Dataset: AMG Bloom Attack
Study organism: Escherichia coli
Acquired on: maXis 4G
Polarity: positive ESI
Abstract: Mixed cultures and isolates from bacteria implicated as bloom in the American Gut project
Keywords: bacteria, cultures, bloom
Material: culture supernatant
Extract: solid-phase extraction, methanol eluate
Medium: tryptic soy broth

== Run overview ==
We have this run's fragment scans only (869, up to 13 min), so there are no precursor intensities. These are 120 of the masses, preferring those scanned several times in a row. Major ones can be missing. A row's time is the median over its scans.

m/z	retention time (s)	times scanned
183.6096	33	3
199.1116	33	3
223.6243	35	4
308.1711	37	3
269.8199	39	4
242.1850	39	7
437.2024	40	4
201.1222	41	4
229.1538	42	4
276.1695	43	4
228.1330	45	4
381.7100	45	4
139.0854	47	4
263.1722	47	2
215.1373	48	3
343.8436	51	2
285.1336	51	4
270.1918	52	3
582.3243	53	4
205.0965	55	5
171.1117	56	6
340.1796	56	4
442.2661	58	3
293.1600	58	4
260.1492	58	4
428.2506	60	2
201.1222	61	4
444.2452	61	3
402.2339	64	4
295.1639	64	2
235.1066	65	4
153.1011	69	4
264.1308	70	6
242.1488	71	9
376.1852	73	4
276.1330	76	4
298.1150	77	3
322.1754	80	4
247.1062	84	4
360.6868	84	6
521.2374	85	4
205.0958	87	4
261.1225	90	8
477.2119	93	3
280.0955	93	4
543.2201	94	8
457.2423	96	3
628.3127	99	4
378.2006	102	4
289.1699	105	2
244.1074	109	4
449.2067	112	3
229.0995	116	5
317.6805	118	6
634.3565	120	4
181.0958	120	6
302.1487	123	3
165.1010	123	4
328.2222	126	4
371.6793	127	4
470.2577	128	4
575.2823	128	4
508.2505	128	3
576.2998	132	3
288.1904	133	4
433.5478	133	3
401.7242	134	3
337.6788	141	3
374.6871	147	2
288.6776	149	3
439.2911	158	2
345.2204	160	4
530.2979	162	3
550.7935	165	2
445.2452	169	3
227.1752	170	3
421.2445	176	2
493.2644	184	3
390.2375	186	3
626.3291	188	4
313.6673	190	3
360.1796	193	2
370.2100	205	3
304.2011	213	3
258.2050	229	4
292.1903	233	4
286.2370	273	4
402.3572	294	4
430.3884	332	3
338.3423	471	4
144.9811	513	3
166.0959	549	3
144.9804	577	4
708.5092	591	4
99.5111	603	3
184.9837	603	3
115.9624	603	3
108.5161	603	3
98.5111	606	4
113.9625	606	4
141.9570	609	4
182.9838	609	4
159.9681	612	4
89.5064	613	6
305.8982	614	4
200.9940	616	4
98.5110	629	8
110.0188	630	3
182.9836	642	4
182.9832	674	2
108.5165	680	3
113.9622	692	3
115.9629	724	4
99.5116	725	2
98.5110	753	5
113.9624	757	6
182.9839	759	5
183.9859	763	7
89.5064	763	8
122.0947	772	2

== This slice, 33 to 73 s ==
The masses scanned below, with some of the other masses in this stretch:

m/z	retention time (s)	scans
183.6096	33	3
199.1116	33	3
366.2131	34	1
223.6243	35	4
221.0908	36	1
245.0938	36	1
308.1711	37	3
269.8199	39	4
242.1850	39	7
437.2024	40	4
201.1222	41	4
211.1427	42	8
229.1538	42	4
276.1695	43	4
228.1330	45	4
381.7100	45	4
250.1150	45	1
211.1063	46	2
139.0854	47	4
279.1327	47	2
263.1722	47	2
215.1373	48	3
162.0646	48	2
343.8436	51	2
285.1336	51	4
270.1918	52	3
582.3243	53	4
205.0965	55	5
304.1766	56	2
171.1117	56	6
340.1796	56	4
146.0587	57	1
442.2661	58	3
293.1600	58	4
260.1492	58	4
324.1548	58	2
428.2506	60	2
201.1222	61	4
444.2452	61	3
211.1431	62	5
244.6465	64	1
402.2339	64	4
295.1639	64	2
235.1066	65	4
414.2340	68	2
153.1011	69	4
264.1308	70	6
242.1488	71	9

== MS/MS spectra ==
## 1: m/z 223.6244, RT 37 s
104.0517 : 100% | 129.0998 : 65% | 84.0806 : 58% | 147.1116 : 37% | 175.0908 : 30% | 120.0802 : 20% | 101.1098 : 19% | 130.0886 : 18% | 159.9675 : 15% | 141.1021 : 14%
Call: No confident match or formula.

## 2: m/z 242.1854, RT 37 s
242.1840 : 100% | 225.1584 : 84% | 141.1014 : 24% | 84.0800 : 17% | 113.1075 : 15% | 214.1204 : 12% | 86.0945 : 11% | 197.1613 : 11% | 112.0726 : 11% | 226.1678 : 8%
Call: Tentative composition C12H24N3O2+. This scan alone may not settle the call. (p = 0.86).
Annotated peaks: 84.0800: C5H10N+ (C7H14N2O2 lost); 86.0945: C5H12N+ (C7H12N2O2 lost); 113.1075: C6H13N2+ (C6H11NO2 lost); 141.1014: C7H13N2O+ (C5H11NO lost); 225.1584: C12H21N2O2+ (NH3 lost); 242.1840: C12H24N3O2+ precursor
Chance of each structure for C12H25N3O3 [M+H-H2O]+: H-Lys-Leu-OH, CC(C)CC(NC(=O)C(N)CCCCN)C(=O)O 0.25; none of these 0.75

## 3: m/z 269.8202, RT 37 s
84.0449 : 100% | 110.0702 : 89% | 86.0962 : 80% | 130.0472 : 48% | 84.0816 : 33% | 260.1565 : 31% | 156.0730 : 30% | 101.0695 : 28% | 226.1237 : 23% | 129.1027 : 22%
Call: No annotation.

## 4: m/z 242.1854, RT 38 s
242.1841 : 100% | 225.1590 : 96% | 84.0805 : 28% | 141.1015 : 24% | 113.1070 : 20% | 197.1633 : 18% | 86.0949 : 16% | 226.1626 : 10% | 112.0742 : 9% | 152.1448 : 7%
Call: C12H24N3O2+; most likely C12H23N3O2 as [M+H]+. No structure assigned. (p = 0.73).
Annotated peaks: 84.0805: C5H10N+ (C7H14N2O2 lost); 86.0949: C5H12N+ (C7H12N2O2 lost); 112.0742: C6H10NO+ (C6H14N2O lost); 113.1070: C6H13N2+ (C6H11NO2 lost); 141.1015: C7H13N2O+ (C5H11NO lost); 197.1633: C11H21N2O+ (CH3NO lost); 225.1590: C12H21N2O2+ (NH3 lost); 242.1841: C12H24N3O2+ precursor
Chance of each structure for C12H23N3O2 [M+H]+: 3-(4-aminobutyl)-6-(2-methylpropyl)piperazine-2,5-dione, CC(C)CC1NC(=O)C(CCCCN)NC1=O 0.40; 3-(4-aminobutyl)-6-[(2S)-butan-2-yl]piperazine-2,5-dione, CCC(C)C1NC(=O)C(CCCCN)NC1=O (in silico) 0.10; none of these 0.50

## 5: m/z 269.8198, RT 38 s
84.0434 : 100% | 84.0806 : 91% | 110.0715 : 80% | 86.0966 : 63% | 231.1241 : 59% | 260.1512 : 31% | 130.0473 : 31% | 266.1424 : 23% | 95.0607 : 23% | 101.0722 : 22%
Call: No annotation.

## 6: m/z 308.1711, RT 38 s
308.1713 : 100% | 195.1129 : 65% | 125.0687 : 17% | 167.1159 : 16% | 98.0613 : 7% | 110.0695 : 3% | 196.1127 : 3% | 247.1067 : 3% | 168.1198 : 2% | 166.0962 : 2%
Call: C14H22N5O3+; most likely C14H21N5O3 as [M+H]+. No structure assigned. (p = 0.79).
Annotated peaks: 98.0613: C5H8NO+; 110.0695: C5H8N3+ (C9H14N2O3 lost); 195.1129: C10H15N2O2+ (C4H7N3O lost); 247.1067: C13H15N2O3+ (CH7N3 lost); 308.1713: C14H22N5O3+ precursor

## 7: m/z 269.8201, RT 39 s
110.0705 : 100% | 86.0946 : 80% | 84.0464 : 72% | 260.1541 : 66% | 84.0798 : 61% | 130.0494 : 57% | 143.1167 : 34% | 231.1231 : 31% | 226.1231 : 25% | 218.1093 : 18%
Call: Unknown.

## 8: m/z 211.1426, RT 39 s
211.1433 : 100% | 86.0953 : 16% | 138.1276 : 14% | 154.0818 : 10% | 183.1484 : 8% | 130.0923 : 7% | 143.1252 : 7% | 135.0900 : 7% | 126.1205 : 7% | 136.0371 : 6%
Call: Tentative composition C11H19N2O2+. This scan alone may not settle the call.

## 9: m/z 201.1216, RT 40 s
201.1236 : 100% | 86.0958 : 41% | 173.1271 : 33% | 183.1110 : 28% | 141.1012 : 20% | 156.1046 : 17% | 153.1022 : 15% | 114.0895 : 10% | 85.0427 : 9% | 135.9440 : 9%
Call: C9H17N2O3+; most likely C9H16N2O3 as [M+H]+. No structure assigned. This scan alone may not settle the call. (p = 0.89).
Annotated peaks: 86.0958: C5H12N+ (C4H5NO3 lost); 114.0895: C6H12NO+ (C3H5NO2 lost); 141.1012: C7H13N2O+ (C2H4O2 lost); 153.1022: C8H13N2O+ (CH4O2 lost); 173.1271: C8H17N2O2+ (CO lost); 183.1110: C9H15N2O2+ (H2O lost); 201.1236: C9H17N2O3+ precursor

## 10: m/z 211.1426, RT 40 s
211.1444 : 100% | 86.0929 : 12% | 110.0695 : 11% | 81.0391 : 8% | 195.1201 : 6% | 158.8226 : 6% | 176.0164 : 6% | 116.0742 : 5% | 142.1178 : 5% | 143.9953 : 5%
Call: Tentative composition C11H19N2O2+. This scan alone may not settle the call.

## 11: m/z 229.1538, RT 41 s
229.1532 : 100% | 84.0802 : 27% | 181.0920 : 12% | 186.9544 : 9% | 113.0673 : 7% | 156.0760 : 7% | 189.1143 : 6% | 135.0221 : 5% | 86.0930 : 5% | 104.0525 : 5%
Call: Tentative composition C11H21N2O3+. This scan alone may not settle the call.

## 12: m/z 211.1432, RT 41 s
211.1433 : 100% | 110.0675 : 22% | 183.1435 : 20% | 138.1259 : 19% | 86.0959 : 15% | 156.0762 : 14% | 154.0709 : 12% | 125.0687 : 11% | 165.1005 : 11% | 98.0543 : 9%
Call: Tentative composition C11H19N2O2+.

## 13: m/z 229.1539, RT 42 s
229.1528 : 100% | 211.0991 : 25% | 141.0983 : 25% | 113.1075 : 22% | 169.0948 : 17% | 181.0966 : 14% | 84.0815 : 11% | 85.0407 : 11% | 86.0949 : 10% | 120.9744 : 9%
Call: Ion formula C11H21N2O3+; adduct and structure open. This scan alone may not settle the call.

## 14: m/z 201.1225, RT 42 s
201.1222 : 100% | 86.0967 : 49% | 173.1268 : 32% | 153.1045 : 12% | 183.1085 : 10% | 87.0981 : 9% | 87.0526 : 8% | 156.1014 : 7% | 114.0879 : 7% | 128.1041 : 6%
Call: C9H17N2O3+; most likely C9H16N2O3 as [M+H]+. No structure assigned. (p = 0.77). Likely class: Carboxylic acids and derivatives. This scan alone may not settle the call.
Annotated peaks: 86.0967: C5H12N+ (C4H5NO3 lost); 156.1014: C8H14NO2+ (CH3NO lost); 173.1268: C8H17N2O2+ (CO lost); 201.1222: C9H17N2O3+ precursor
Chance of each structure for C9H16N2O3 [M+H]+: CC(C)CC1N=C(O)C(CO)N=C1O 0.10; none of these 0.90

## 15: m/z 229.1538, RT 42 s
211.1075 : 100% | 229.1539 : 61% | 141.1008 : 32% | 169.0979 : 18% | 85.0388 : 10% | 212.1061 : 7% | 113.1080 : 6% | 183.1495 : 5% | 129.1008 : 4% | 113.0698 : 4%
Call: C11H21N2O3+; most likely C11H20N2O3 as [M+H]+. No structure assigned.

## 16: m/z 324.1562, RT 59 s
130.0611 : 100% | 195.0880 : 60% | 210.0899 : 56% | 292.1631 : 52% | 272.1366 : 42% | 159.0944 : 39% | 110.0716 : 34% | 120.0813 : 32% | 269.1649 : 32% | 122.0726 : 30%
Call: By mass alone: 120.0813 C8H10N+. Often a marker: 120.0813 (phenylalanine immonium); isomers are possible. Ranked ion formulas (unconfirmed): C15H22N3O5+ 0.13.

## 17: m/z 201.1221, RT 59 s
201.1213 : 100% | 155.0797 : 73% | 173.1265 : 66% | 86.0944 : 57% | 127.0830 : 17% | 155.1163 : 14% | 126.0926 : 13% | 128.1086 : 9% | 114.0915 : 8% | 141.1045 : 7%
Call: C9H17N2O3+; most likely C9H16N2O3 as [M+H]+. No structure assigned. This scan alone may not settle the call. (p = 0.75).
Annotated peaks: 114.0915: C6H12NO+ (C3H5NO2 lost); 126.0926: C7H12NO+ (C2H5NO2 lost); 155.0797: C7H11N2O2+ (C2H6O lost); 155.1163: C8H15N2O+ (CH2O2 lost); 173.1265: C8H17N2O2+ (CO lost); 201.1213: C9H17N2O3+ precursor
Chance of each structure: CC(C)CC1N=C(O)C(CO)N=C1O as [M+H]+ 0.31; Ser-Ile, CCC(C)C(NC(=O)C(N)CO)C(=O)O as [M+H-H2O]+ 0.07; none of these 0.62

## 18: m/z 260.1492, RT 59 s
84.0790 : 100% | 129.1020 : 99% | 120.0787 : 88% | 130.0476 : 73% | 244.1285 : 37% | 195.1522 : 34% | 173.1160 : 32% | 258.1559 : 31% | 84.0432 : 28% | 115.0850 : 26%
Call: Tentative composition C12H22NO5+. The call may need more than this one scan. Some main peaks are unassigned, so the spectrum may be mixed.

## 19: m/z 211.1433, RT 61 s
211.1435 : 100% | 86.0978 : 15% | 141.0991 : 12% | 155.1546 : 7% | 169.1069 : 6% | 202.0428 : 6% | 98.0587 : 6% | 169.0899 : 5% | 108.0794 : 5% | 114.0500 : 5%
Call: Ion formula C11H19N2O2+; adduct and structure open. This scan alone may not settle the call.

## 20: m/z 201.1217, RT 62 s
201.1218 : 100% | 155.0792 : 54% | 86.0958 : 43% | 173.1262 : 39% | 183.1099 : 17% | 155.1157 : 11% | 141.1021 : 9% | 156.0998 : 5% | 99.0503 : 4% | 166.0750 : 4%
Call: Ion formula C9H17N2O3+; adduct and structure open. This scan alone may not settle the call.

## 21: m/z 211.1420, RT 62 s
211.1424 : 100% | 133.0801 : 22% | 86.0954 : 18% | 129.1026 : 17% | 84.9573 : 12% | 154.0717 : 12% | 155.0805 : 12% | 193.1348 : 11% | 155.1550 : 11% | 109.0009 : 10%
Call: Tentative composition C11H19N2O2+. This scan alone may not settle the call.

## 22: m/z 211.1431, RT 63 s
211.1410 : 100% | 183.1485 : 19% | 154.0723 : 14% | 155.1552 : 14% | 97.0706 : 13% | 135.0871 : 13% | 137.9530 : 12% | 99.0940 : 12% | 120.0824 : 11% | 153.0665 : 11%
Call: Losses from the precursor: CO to 183.1485. By mass alone: 155.1552 C9H19N2+. Ranked ion formulas (unconfirmed): C11H19N2O2+ 0.22.

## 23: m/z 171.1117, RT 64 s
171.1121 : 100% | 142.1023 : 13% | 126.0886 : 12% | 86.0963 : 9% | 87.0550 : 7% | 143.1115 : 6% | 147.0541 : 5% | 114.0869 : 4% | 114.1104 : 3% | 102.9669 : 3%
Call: Ion formula C8H15N2O2+; adduct and structure open. This scan alone may not settle the call.

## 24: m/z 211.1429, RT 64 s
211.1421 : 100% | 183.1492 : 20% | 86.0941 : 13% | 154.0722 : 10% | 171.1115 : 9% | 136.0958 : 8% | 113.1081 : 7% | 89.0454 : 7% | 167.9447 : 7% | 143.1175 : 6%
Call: Tentatively Cyclo(proline-leucine), CC(C)CC1NC(=O)C2CCCN2C1=O or a related isomer (C11H18N2O2, [M+H]+). This scan alone may not settle the call. (p = 0.52).
Annotated peaks: 113.1081: C6H13N2+ (C5H6O2 lost); 143.1175: C7H15N2O+ (C4H4O lost); 171.1115: C8H15N2O2+ (C3H4 lost); 183.1492: C10H19N2O+ (CO lost); 211.1421: C11H19N2O2+ precursor

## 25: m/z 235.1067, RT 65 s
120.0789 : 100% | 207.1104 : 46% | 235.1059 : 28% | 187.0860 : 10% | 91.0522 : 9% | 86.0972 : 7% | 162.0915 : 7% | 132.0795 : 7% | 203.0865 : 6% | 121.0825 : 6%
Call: Tentative composition C12H15N2O3+. (p = 0.57).
Annotated peaks: 120.0789: C8H10N+ (C4H5NO3 lost); 132.0795: C9H10N+ (C3H5NO3 lost); 162.0915: C10H12NO+ (C2H3NO2 lost); 187.0860: C11H11N2O+ (CH4O2 lost); 207.1104: C11H15N2O2+ (CO lost); 235.1059: C12H15N2O3+ precursor
Chance of each structure for C12H14N2O3 [M+H]+: CYCLO(-PHE-SER), O=C1NC(Cc2ccccc2)C(=O)NC1CO 0.14; 4-(3-methylphenyl)-6-oxopiperazine-2-carboxylic acid, Cc1cccc(N2CC(=O)NC(C(=O)O)C2)c1 0.03; none of these 0.83

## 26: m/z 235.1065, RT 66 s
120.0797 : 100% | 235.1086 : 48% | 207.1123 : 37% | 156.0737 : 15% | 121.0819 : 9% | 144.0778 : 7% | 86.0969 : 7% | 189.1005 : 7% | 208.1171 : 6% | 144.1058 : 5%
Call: C12H15N2O3+; most likely C12H14N2O3 as [M+H]+. No structure assigned. (p = 0.80).
Annotated peaks: 120.0797: C8H10N+ (C4H5NO3 lost); 189.1005: C11H13N2O+ (CH2O2 lost); 207.1123: C11H15N2O2+ (CO lost); 235.1086: C12H15N2O3+ precursor

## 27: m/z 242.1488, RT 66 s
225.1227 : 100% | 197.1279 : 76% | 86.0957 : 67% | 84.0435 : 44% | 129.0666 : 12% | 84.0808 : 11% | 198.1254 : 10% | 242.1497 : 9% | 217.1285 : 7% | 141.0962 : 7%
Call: Tentatively CC(C)CC1NC(=O)C(CCC(N)=O)NC1=O or a related isomer (C11H19N3O3, [M+H]+). (p = 0.60). Likely class: Carboxylic acids and derivatives.
Annotated peaks: 84.0435: C4H6NO+ (C7H14N2O2 lost); 84.0808: C5H10N+ (C6H10N2O3 lost); 86.0957: C5H12N+ (C6H8N2O3 lost); 129.0666: C5H9N2O2+ (C6H11NO lost); 197.1279: C10H17N2O2+ (CH3NO lost); 225.1227: C11H17N2O3+ (NH3 lost); 242.1497: C11H20N3O3+ precursor

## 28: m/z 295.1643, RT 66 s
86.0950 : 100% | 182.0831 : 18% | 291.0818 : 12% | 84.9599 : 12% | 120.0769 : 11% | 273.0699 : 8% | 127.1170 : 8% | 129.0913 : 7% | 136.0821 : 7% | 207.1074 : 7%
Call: Likely H-Leu-Tyr-OH, CC(C)CC(N)C(=O)NC(Cc1ccc(O)cc1)C(=O)O or a close isomer (C15H22N2O4, [M+H]+). (p = 0.74). Likely class: Carboxylic acids and derivatives. This scan alone may not settle the call.
Annotated peaks: 86.0950: C5H12N+; 129.0913: C7H13O2+ (C8H10N2O2 lost)
Chance of each structure for C15H22N2O4 [M+H]+: H-Leu-Tyr-OH, CC(C)CC(N)C(=O)NC(Cc1ccc(O)cc1)C(=O)O 0.23; Ile-Tyr, CCC(C)C(N)C(=O)NC(Cc1ccc(O)cc1)C(=O)O 0.11; none of these 0.66

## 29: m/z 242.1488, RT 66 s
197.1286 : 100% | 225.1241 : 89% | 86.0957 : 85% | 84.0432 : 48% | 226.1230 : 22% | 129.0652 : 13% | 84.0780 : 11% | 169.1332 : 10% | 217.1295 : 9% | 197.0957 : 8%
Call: Tentatively CC(C)CC1NC(=O)C(CCC(N)=O)NC1=O or a related isomer (C11H19N3O3, [M+H]+). (p = 0.61).
Annotated peaks: 84.0432: C4H6NO+ (C7H14N2O2 lost); 86.0957: C5H12N+ (C6H8N2O3 lost); 129.0652: C5H9N2O2+ (C6H11NO lost); 169.1332: C9H17N2O+ (C2H3NO2 lost); 197.1286: C10H17N2O2+ (CH3NO lost); 225.1241: C11H17N2O3+ (NH3 lost)

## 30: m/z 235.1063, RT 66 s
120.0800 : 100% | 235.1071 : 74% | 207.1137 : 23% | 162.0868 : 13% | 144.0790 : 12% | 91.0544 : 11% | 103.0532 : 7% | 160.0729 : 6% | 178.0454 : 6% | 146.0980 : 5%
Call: Likely CYCLO(-PHE-SER), O=C1NC(Cc2ccccc2)C(=O)NC1CO or a close isomer (C12H14N2O3, [M+H]+). (p = 0.70). Likely class: Carboxylic acids and derivatives.
Annotated peaks: 91.0544: C7H7+ (C5H8N2O3 lost); 103.0532: C8H7+ (C4H8N2O3 lost); 120.0800: C8H10N+ (C4H5NO3 lost); 144.0790: C10H10N+ (C2H5NO3 lost); 207.1137: C11H15N2O2+ (CO lost); 235.1071: C12H15N2O3+ precursor

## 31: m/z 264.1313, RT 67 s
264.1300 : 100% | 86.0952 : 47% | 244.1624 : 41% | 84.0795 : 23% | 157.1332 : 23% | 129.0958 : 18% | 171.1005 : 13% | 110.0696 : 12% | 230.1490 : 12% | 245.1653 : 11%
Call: Comes out with scan 27, and together they fit one molecule, C11H19N3O3, as [M+H]+ there and [M+Na]+ here. The ion is then C11H19N3NaO3+.
Annotated peaks: 84.0795: C5H10N+ (C6H9N2NaO3 lost); 86.0952: C5H12N+ (C6H7N2NaO3 lost); 157.1332: C8H17N2O+ (C3H2NNaO2 lost); 264.1300: C11H19N3NaO3+ precursor

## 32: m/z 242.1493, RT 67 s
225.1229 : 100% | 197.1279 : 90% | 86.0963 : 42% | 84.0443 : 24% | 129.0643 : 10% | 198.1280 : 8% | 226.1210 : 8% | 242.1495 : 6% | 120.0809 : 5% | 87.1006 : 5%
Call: Tentatively CC(C)CC1NC(=O)C(CCC(N)=O)NC1=O or a related isomer (C11H19N3O3, [M+H]+). (p = 0.62). Likely class: Carboxylic acids and derivatives.
Annotated peaks: 84.0443: C4H6NO+ (C7H14N2O2 lost); 86.0963: C5H12N+ (C6H8N2O3 lost); 120.0809: C8H10N+ (C3H10N2O3 lost); 129.0643: C5H9N2O2+ (C6H11NO lost); 197.1279: C10H17N2O2+ (CH3NO lost); 225.1229: C11H17N2O3+ (NH3 lost); 242.1495: C11H20N3O3+ precursor

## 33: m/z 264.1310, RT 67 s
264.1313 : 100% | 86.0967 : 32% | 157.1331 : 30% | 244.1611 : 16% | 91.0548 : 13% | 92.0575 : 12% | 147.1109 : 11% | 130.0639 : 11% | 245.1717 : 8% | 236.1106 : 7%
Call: Elutes with scan 27, and the two masses fit one molecule, C11H19N3O3, as [M+H]+ there and [M+Na]+ here. That would make the ion C11H19N3NaO3+.
Annotated peaks: 86.0967: C5H12N+ (C6H7N2NaO3 lost); 91.0548: C7H7+ (C4H12N3NaO3 lost); 147.1109: C6H15N2O2+ (C5H4NNaO lost); 157.1331: C8H17N2O+ (C3H2NNaO2 lost); 264.1313: C11H19N3NaO3+ precursor

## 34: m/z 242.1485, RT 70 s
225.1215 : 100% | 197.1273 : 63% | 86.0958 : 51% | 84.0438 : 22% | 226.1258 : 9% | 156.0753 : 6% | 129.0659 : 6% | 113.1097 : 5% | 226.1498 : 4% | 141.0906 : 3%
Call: Tentatively CC(C)CC1NC(=O)C(CCC(N)=O)NC1=O or a related isomer (C11H19N3O3, [M+H]+). (p = 0.61). Likely class: Carboxylic acids and derivatives.
Annotated peaks: 84.0438: C4H6NO+ (C7H14N2O2 lost); 86.0958: C5H12N+ (C6H8N2O3 lost); 129.0659: C5H9N2O2+ (C6H11NO lost); 156.0753: C6H10N3O2+ (C5H10O lost); 197.1273: C10H17N2O2+ (CH3NO lost); 225.1215: C11H17N2O3+ (NH3 lost)

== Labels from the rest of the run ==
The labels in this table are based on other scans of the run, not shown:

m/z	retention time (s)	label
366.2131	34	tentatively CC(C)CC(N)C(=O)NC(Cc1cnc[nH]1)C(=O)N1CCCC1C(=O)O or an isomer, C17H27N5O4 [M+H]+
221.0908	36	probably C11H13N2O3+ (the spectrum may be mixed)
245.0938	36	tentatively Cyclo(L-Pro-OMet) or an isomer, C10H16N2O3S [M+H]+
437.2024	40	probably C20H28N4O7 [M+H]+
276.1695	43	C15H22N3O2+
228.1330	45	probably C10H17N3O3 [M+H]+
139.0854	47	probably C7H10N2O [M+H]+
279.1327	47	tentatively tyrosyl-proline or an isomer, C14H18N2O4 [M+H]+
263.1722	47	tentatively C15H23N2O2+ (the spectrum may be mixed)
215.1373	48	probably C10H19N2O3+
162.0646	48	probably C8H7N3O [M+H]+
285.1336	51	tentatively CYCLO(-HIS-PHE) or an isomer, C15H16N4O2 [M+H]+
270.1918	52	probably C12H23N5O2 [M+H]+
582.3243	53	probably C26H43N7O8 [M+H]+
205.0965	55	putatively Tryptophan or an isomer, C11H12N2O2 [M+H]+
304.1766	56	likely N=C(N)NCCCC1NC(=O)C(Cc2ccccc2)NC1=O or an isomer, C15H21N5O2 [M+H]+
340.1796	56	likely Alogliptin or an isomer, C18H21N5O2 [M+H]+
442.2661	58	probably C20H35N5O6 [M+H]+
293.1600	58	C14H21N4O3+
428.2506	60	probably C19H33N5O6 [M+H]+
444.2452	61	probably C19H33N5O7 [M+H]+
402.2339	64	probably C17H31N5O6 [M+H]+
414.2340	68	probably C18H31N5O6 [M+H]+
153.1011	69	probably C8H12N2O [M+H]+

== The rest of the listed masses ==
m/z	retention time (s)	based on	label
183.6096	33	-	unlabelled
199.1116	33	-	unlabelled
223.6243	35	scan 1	unlabelled
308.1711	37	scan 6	probably C14H21N5O3 [M+H]+
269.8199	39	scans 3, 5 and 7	unlabelled
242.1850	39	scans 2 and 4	probably C12H23N3O2 [M+H]+
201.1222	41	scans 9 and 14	probably C9H16N2O3 [M+H]+
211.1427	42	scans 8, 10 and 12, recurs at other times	tentatively C11H19N2O2+ (perhaps background, or a peak's tail)
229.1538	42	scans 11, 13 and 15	probably C11H20N2O3 [M+H]+
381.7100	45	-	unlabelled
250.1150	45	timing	probably [M+Na]+ of the molecule that gives 228.1330 (C10H17N3O3)
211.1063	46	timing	probably [M+H-NH3]+ of the molecule that gives 228.1330 (C10H17N3O3)
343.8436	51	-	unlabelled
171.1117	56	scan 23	probably C8H15N2O2+
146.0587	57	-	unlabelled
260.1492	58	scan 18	tentatively C12H22NO5+ (the spectrum may be mixed)
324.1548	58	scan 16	unlabelled
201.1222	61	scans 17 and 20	probably C9H16N2O3 [M+H]+
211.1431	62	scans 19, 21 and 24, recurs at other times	tentatively Cyclo(proline-leucine) or an isomer, C11H18N2O2 [M+H]+ (perhaps background, or a peak's tail)
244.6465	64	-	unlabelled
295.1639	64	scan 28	likely H-Leu-Tyr-OH or an isomer, C15H22N2O4 [M+H]+
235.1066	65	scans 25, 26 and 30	likely CYCLO(-PHE-SER) or an isomer, C12H14N2O3 [M+H]+
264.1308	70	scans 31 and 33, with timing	probably [M+Na]+ of the molecule that gives 242.1488 (tentatively CC(C)CC1NC(=O)C(CCC(N)=O)NC1=O or an isomer)
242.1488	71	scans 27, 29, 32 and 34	tentatively CC(C)CC1NC(=O)C(CCC(N)=O)NC1=O or an isomer, C11H19N3O3 [M+H]+

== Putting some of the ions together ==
- At 45 s, 3 masses probably come from one molecule, C10H17N3O3: 228.1330 [M+H]+, 250.1150 [M+Na]+ and 211.1063 [M+H-NH3]+.
- At 71 s, 2 masses probably come from one molecule, tentatively CC(C)CC1NC(=O)C(CCC(N)=O)NC1=O or an isomer (C11H19N3O3): 242.1488 [M+H]+ and 264.1308 [M+Na]+.